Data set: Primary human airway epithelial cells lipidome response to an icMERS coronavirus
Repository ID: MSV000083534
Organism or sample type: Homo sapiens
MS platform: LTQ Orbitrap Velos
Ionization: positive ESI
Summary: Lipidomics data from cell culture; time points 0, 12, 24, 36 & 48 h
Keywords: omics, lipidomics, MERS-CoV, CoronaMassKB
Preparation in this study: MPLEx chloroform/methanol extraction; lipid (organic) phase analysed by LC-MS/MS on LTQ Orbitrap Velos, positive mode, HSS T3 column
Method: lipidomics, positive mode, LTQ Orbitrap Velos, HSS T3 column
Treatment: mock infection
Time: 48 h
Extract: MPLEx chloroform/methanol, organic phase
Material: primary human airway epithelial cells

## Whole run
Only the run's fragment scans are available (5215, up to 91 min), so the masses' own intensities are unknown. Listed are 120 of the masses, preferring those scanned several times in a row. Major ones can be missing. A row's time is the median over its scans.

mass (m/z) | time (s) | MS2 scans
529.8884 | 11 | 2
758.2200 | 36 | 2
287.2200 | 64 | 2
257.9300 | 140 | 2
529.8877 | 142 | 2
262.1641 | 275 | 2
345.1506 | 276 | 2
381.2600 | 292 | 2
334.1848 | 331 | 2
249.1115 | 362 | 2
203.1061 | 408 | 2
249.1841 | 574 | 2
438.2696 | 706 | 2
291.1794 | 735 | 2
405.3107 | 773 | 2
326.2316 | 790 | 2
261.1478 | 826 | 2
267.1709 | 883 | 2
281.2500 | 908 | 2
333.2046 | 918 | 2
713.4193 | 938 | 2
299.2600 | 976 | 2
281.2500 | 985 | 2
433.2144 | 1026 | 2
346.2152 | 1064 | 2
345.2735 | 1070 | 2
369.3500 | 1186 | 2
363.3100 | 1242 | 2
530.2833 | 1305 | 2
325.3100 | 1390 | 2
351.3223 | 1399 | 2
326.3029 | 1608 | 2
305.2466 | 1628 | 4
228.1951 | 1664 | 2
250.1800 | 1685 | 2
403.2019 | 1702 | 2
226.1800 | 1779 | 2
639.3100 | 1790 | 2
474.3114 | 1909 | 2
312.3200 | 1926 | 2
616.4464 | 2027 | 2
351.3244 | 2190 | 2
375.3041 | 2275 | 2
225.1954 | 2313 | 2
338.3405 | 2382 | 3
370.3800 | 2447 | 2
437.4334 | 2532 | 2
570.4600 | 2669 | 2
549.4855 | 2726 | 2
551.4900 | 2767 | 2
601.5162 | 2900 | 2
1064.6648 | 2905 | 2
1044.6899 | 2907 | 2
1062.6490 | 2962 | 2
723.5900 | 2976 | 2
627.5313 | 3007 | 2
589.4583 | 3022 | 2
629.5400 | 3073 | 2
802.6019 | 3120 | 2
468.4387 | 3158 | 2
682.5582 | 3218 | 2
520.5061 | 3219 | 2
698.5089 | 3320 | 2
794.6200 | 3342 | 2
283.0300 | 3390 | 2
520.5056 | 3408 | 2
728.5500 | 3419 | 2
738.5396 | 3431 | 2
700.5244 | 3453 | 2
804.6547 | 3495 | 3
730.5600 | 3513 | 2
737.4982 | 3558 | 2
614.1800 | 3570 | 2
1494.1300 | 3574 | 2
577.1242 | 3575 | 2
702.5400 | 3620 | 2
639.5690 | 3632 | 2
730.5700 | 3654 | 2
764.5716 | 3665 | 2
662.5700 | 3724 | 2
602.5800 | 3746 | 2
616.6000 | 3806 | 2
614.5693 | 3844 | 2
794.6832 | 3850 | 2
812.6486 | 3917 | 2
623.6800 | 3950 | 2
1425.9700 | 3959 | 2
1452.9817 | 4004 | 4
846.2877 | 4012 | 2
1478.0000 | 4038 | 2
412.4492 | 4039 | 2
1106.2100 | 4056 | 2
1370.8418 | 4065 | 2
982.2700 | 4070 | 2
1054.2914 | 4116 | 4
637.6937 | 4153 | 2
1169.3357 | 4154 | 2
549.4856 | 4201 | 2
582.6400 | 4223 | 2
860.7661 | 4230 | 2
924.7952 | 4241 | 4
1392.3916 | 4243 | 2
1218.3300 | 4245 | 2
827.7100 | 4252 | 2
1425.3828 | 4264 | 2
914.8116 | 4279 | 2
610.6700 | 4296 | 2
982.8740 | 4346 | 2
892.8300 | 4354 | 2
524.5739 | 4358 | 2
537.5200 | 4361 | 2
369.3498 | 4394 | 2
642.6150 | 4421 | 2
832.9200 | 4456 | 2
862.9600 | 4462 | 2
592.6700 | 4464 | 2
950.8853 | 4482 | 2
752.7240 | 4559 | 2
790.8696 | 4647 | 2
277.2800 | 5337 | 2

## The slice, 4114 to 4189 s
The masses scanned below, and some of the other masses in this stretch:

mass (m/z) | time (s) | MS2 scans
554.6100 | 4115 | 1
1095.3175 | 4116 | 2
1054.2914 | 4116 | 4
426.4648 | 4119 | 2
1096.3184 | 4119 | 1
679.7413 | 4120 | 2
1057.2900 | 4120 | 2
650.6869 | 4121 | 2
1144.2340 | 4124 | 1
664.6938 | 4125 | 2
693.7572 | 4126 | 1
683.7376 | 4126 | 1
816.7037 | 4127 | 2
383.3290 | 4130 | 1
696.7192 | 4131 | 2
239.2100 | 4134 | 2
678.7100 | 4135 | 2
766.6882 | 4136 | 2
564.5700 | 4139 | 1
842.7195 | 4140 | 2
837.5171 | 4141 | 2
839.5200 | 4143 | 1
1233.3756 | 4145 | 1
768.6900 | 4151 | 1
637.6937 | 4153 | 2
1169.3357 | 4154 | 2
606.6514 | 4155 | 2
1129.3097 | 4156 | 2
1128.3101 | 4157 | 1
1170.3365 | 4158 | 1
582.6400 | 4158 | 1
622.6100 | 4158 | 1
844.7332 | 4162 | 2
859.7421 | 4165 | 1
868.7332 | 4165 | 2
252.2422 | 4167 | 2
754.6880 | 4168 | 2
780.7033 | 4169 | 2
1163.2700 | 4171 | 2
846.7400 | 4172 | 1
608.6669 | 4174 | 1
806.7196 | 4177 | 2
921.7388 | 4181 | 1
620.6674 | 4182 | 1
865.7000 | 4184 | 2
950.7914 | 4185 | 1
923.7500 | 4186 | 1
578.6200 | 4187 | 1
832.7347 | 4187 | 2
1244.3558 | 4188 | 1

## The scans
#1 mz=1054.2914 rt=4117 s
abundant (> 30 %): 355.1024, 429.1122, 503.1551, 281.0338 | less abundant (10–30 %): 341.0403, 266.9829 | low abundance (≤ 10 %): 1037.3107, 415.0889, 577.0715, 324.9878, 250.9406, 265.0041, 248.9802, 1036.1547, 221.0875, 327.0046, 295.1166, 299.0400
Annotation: Reads as siloxane background ion. A better scan would help confirm this.

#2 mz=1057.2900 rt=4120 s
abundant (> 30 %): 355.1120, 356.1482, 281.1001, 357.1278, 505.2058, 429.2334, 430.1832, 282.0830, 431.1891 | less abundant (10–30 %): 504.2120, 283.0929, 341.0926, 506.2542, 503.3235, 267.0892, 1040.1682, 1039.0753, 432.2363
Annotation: Reads as siloxane background ion. A better scan would help confirm this.

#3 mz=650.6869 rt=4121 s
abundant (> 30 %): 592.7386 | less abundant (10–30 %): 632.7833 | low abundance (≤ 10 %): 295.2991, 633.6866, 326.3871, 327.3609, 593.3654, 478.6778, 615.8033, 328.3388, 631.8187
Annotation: Reads as inorganic or metal-containing ion.

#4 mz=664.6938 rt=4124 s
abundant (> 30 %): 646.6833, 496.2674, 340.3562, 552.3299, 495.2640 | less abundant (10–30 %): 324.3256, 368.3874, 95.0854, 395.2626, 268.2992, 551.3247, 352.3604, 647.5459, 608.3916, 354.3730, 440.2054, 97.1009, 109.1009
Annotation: Likely formula C44H89NO2 ([M+H]+, ion C44H90NO2+).
Assigned peaks: 95.0854 = C7H11+ | 97.1009 = C7H13+ | 109.1009 = C8H13+ | 268.2992 = C18H38N+ | 324.3256 = C21H42NO+ | 340.3562 = C22H46NO+ | 354.3730 = C23H48NO+ | 368.3874 = C24H50NO+ | 646.6833 = C44H88NO+

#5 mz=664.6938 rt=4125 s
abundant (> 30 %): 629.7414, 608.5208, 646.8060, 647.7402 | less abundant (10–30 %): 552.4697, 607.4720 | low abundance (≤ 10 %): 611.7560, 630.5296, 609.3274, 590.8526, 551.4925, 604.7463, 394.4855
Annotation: Ion formula C44H90NO2+; adduct and structure open. A better scan would help confirm this. Much of the strong signal is not assigned to this ion.

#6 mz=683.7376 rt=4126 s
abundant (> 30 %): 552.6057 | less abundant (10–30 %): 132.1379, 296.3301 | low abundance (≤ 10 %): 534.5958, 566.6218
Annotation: Reads as inorganic or metal-containing ion.

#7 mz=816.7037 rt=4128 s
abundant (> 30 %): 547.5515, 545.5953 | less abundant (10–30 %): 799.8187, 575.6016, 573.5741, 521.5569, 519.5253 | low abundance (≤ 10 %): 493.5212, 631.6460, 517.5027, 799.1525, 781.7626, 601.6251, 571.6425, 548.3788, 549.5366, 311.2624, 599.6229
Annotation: Tentative composition C51H94NO6+.

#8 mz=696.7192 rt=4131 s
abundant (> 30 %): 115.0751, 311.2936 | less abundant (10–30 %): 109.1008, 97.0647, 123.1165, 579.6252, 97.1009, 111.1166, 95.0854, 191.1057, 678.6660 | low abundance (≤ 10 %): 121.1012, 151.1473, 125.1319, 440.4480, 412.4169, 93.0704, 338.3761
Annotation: Formula candidates: C45H94NO3+, score 0.58. Under C45H94NO3+: assigned ions: 338.3761 C23H48N+, 311.2936 C20H39O2+, 151.1473 C11H19+, 125.1319 C9H17+, 123.1165 C9H15+, 121.1012 C9H13+, 115.0751 C6H11O2+, 111.1166 C8H15+, 109.1008 C8H13+, 97.1009 C7H13+, 97.0647 C6H9O+, 95.0854 C7H11+, 93.0704 C7H9+.

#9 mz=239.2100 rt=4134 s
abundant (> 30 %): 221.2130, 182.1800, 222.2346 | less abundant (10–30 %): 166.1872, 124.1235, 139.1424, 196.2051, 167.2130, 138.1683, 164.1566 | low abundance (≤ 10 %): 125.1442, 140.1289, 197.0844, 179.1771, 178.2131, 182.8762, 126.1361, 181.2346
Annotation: Ion formula C14H27N2O+; adduct and structure open. A better scan would help confirm this. Much of the strong signal is not assigned to this ion.

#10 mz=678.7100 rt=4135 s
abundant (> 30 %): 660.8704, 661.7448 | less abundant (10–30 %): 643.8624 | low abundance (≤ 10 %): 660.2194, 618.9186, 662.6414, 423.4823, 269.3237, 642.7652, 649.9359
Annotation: Reads as inorganic or metal-containing ion.

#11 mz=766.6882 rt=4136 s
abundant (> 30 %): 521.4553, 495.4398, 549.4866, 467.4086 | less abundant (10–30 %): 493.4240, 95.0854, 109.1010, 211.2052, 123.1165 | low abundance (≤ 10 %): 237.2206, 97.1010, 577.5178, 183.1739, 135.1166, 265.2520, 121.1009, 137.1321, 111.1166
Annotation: [M+NH4]+ of TG 44:1, C47H88O6 (rule-based lipid annotation).
Assigned peaks: 95.0854 = C7H11+ | 97.1010 = C7H13+ | 109.1010 = C8H13+ | 111.1166 = C8H15+ | 121.1009 = C9H13+ | 123.1165 = C9H15+ | 135.1166 = C10H15+ | 137.1321 = C10H17+ | 183.1739 = C12H23O+ | 211.2052 = C14H27O+ | 237.2206 = C16H29O+ | 265.2520 = C18H33O+ | 467.4086 = C29H55O4+ | 493.4240 = C31H57O4+ | 495.4398 = C31H59O4+ | 521.4553 = C33H61O4+ | 549.4866 = C35H65O4+ | 577.5178 = C37H69O4+

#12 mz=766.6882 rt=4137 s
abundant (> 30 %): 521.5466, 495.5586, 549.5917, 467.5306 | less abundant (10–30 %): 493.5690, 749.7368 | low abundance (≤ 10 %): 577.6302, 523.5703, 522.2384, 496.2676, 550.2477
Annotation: Ion formula C47H92NO6+; adduct and structure open. A better scan would help confirm this.

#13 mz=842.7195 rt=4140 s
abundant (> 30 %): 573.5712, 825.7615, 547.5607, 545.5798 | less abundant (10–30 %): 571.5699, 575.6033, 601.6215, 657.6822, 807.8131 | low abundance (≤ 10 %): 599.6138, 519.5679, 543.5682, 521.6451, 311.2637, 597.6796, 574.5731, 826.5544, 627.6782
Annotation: Tentative composition C53H96NO6+.

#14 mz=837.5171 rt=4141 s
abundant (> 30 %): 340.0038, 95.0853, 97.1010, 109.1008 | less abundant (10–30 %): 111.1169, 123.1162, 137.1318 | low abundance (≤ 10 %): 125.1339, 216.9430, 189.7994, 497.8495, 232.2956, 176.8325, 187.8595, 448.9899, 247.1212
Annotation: By mass alone: 137.1318 C10H17+, 123.1162 C9H15+, 111.1169 C8H15+, 109.1008 C8H13+, 97.1010 C7H13+, 95.0853 C7H11+.

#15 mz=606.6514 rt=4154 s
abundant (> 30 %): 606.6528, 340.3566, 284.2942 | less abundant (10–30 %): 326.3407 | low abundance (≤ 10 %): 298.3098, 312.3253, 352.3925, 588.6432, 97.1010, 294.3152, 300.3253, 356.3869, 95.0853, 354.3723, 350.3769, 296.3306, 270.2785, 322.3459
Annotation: Tentative composition C41H84NO+.
Assigned peaks: 95.0853 = C7H11+ | 97.1010 = C7H13+ | 284.2942 = C18H38NO+ | 294.3152 = C20H40N+ | 298.3098 = C19H40NO+ | 300.3253 = C19H42NO+ | 312.3253 = C20H42NO+ | 326.3407 = C21H44NO+ | 340.3566 = C22H46NO+ | 352.3925 = C24H50N+ | 356.3869 = C23H50NO+ | 588.6432 = C41H82N+ | 606.6528 = C41H84NO+ (precursor)
Chance of each structure for C41H83NO [M+H]+: CCCCCCCCCCCCCCCCCCCCCC(=O)NCCCCCCCCCCCCCCCCCCC (in silico), p=0.07 | CCCCCCCCCCCCCCCCCCCCCCCNC(=O)CCCCCCCCCCCCCCCCC (in silico), p=0.05 | other, p=0.88

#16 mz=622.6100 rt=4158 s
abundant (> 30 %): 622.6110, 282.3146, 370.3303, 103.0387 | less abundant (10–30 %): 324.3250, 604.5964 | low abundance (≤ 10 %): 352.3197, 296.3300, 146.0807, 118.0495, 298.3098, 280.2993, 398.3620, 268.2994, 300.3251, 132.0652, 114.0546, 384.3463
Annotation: Formula only (level 4): C40H79NO3, [M+H]+.
Assigned peaks: 103.0387 = C4H7O3+ | 118.0495 = C4H8NO3+ | 146.0807 = C6H12NO3+ | 282.3146 = C19H40N+ | 296.3300 = C20H42N+ | 298.3098 = C19H40NO+ | 324.3250 = C21H42NO+ | 352.3197 = C22H42NO2+ | 370.3303 = C22H44NO3+ | 622.6110 = C40H80NO3+ (precursor)

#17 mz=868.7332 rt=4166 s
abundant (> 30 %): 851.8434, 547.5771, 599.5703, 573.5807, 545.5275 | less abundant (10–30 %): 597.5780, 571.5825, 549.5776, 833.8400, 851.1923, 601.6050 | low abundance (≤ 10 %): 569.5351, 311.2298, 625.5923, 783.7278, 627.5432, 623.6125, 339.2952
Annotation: Tentative composition C55H98NO6+.

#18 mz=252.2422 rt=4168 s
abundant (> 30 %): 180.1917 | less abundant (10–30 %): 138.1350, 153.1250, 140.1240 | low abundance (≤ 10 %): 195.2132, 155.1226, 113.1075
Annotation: Ion formula C15H30N3+; adduct and structure open. A better scan would help confirm this. Much of the strong signal is not assigned to this ion.

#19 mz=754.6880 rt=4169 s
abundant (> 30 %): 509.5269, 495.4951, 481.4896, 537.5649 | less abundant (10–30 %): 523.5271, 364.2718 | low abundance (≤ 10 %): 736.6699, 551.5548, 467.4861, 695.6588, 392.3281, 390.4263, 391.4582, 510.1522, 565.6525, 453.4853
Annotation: Ion formula C46H92NO6+; adduct and structure open. A better scan would help confirm this.

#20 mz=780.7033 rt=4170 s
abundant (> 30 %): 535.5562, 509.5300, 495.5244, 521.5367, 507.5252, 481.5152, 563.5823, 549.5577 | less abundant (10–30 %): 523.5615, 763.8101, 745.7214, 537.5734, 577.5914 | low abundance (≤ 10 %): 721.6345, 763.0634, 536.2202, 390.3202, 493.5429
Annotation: Ion formula C48H94NO6+; adduct and structure open. A better scan would help confirm this.

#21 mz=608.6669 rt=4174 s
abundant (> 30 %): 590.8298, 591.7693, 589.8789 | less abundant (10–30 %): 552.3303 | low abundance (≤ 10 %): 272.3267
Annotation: Tentative composition C41H86NO+.

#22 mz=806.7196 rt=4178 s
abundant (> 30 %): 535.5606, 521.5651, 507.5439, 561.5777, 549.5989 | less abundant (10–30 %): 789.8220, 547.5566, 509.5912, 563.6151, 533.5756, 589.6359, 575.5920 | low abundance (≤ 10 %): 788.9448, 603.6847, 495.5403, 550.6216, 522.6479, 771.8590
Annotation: Tentative composition C50H96NO6+.

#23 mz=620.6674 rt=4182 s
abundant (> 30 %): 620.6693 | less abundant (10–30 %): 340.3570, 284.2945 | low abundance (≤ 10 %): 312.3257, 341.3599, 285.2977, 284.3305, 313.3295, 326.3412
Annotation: Tentative composition C42H86NO+.
Assigned peaks: 284.2945 = C18H38NO+ | 284.3305 = C19H42N+ | 312.3257 = C20H42NO+ | 326.3412 = C21H44NO+ | 340.3570 = C22H46NO+ | 620.6693 = C42H86NO+ (precursor)

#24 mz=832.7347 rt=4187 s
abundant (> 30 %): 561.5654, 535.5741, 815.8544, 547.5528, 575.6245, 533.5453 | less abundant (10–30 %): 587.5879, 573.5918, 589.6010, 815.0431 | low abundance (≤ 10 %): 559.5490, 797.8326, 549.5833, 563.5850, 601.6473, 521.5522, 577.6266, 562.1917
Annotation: Tentative composition C52H98NO6+.

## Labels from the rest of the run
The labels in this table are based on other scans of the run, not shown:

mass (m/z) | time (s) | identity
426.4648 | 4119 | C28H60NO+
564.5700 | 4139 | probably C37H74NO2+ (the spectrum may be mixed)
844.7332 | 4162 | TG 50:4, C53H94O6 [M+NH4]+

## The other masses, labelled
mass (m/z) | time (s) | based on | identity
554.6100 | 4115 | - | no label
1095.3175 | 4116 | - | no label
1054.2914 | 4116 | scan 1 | probably a siloxane background ion
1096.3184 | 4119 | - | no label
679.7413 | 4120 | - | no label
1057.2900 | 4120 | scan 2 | probably a siloxane background ion
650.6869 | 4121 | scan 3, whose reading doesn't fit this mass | no label
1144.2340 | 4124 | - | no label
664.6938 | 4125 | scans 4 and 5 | probably C44H89NO2 [M+H]+
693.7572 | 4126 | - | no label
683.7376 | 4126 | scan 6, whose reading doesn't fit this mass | no label
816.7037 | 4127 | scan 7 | tentatively C51H94NO6+
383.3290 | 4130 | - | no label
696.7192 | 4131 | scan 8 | no label
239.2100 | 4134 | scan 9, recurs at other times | probably C14H27N2O+ (the spectrum may be mixed) (perhaps background, or a peak's tail)
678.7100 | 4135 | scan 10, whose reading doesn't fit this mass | no label
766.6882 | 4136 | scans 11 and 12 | TG 44:1, C47H88O6 [M+NH4]+
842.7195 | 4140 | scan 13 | tentatively C53H96NO6+
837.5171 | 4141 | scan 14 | no label
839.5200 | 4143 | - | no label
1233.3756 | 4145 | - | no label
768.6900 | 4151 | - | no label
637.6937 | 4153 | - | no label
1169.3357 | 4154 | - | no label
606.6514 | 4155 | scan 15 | tentatively C41H84NO+
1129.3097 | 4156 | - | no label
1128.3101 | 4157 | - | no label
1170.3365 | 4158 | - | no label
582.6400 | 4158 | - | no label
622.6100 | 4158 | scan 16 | probably C40H79NO3 [M+H]+
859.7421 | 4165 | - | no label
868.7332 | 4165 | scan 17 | tentatively C55H98NO6+
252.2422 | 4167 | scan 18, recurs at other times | probably C15H30N3+ (the spectrum may be mixed) (perhaps background, or a peak's tail)
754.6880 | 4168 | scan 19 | probably C46H92NO6+
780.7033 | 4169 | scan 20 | probably C48H94NO6+
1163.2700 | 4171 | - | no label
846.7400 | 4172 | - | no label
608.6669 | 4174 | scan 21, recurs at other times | tentatively C41H86NO+ (perhaps background, or a peak's tail)
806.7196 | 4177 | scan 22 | tentatively C50H96NO6+
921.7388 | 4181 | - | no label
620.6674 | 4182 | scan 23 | tentatively C42H86NO+
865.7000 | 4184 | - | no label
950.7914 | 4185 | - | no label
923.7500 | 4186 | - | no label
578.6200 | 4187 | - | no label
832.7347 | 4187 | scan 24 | tentatively C52H98NO6+
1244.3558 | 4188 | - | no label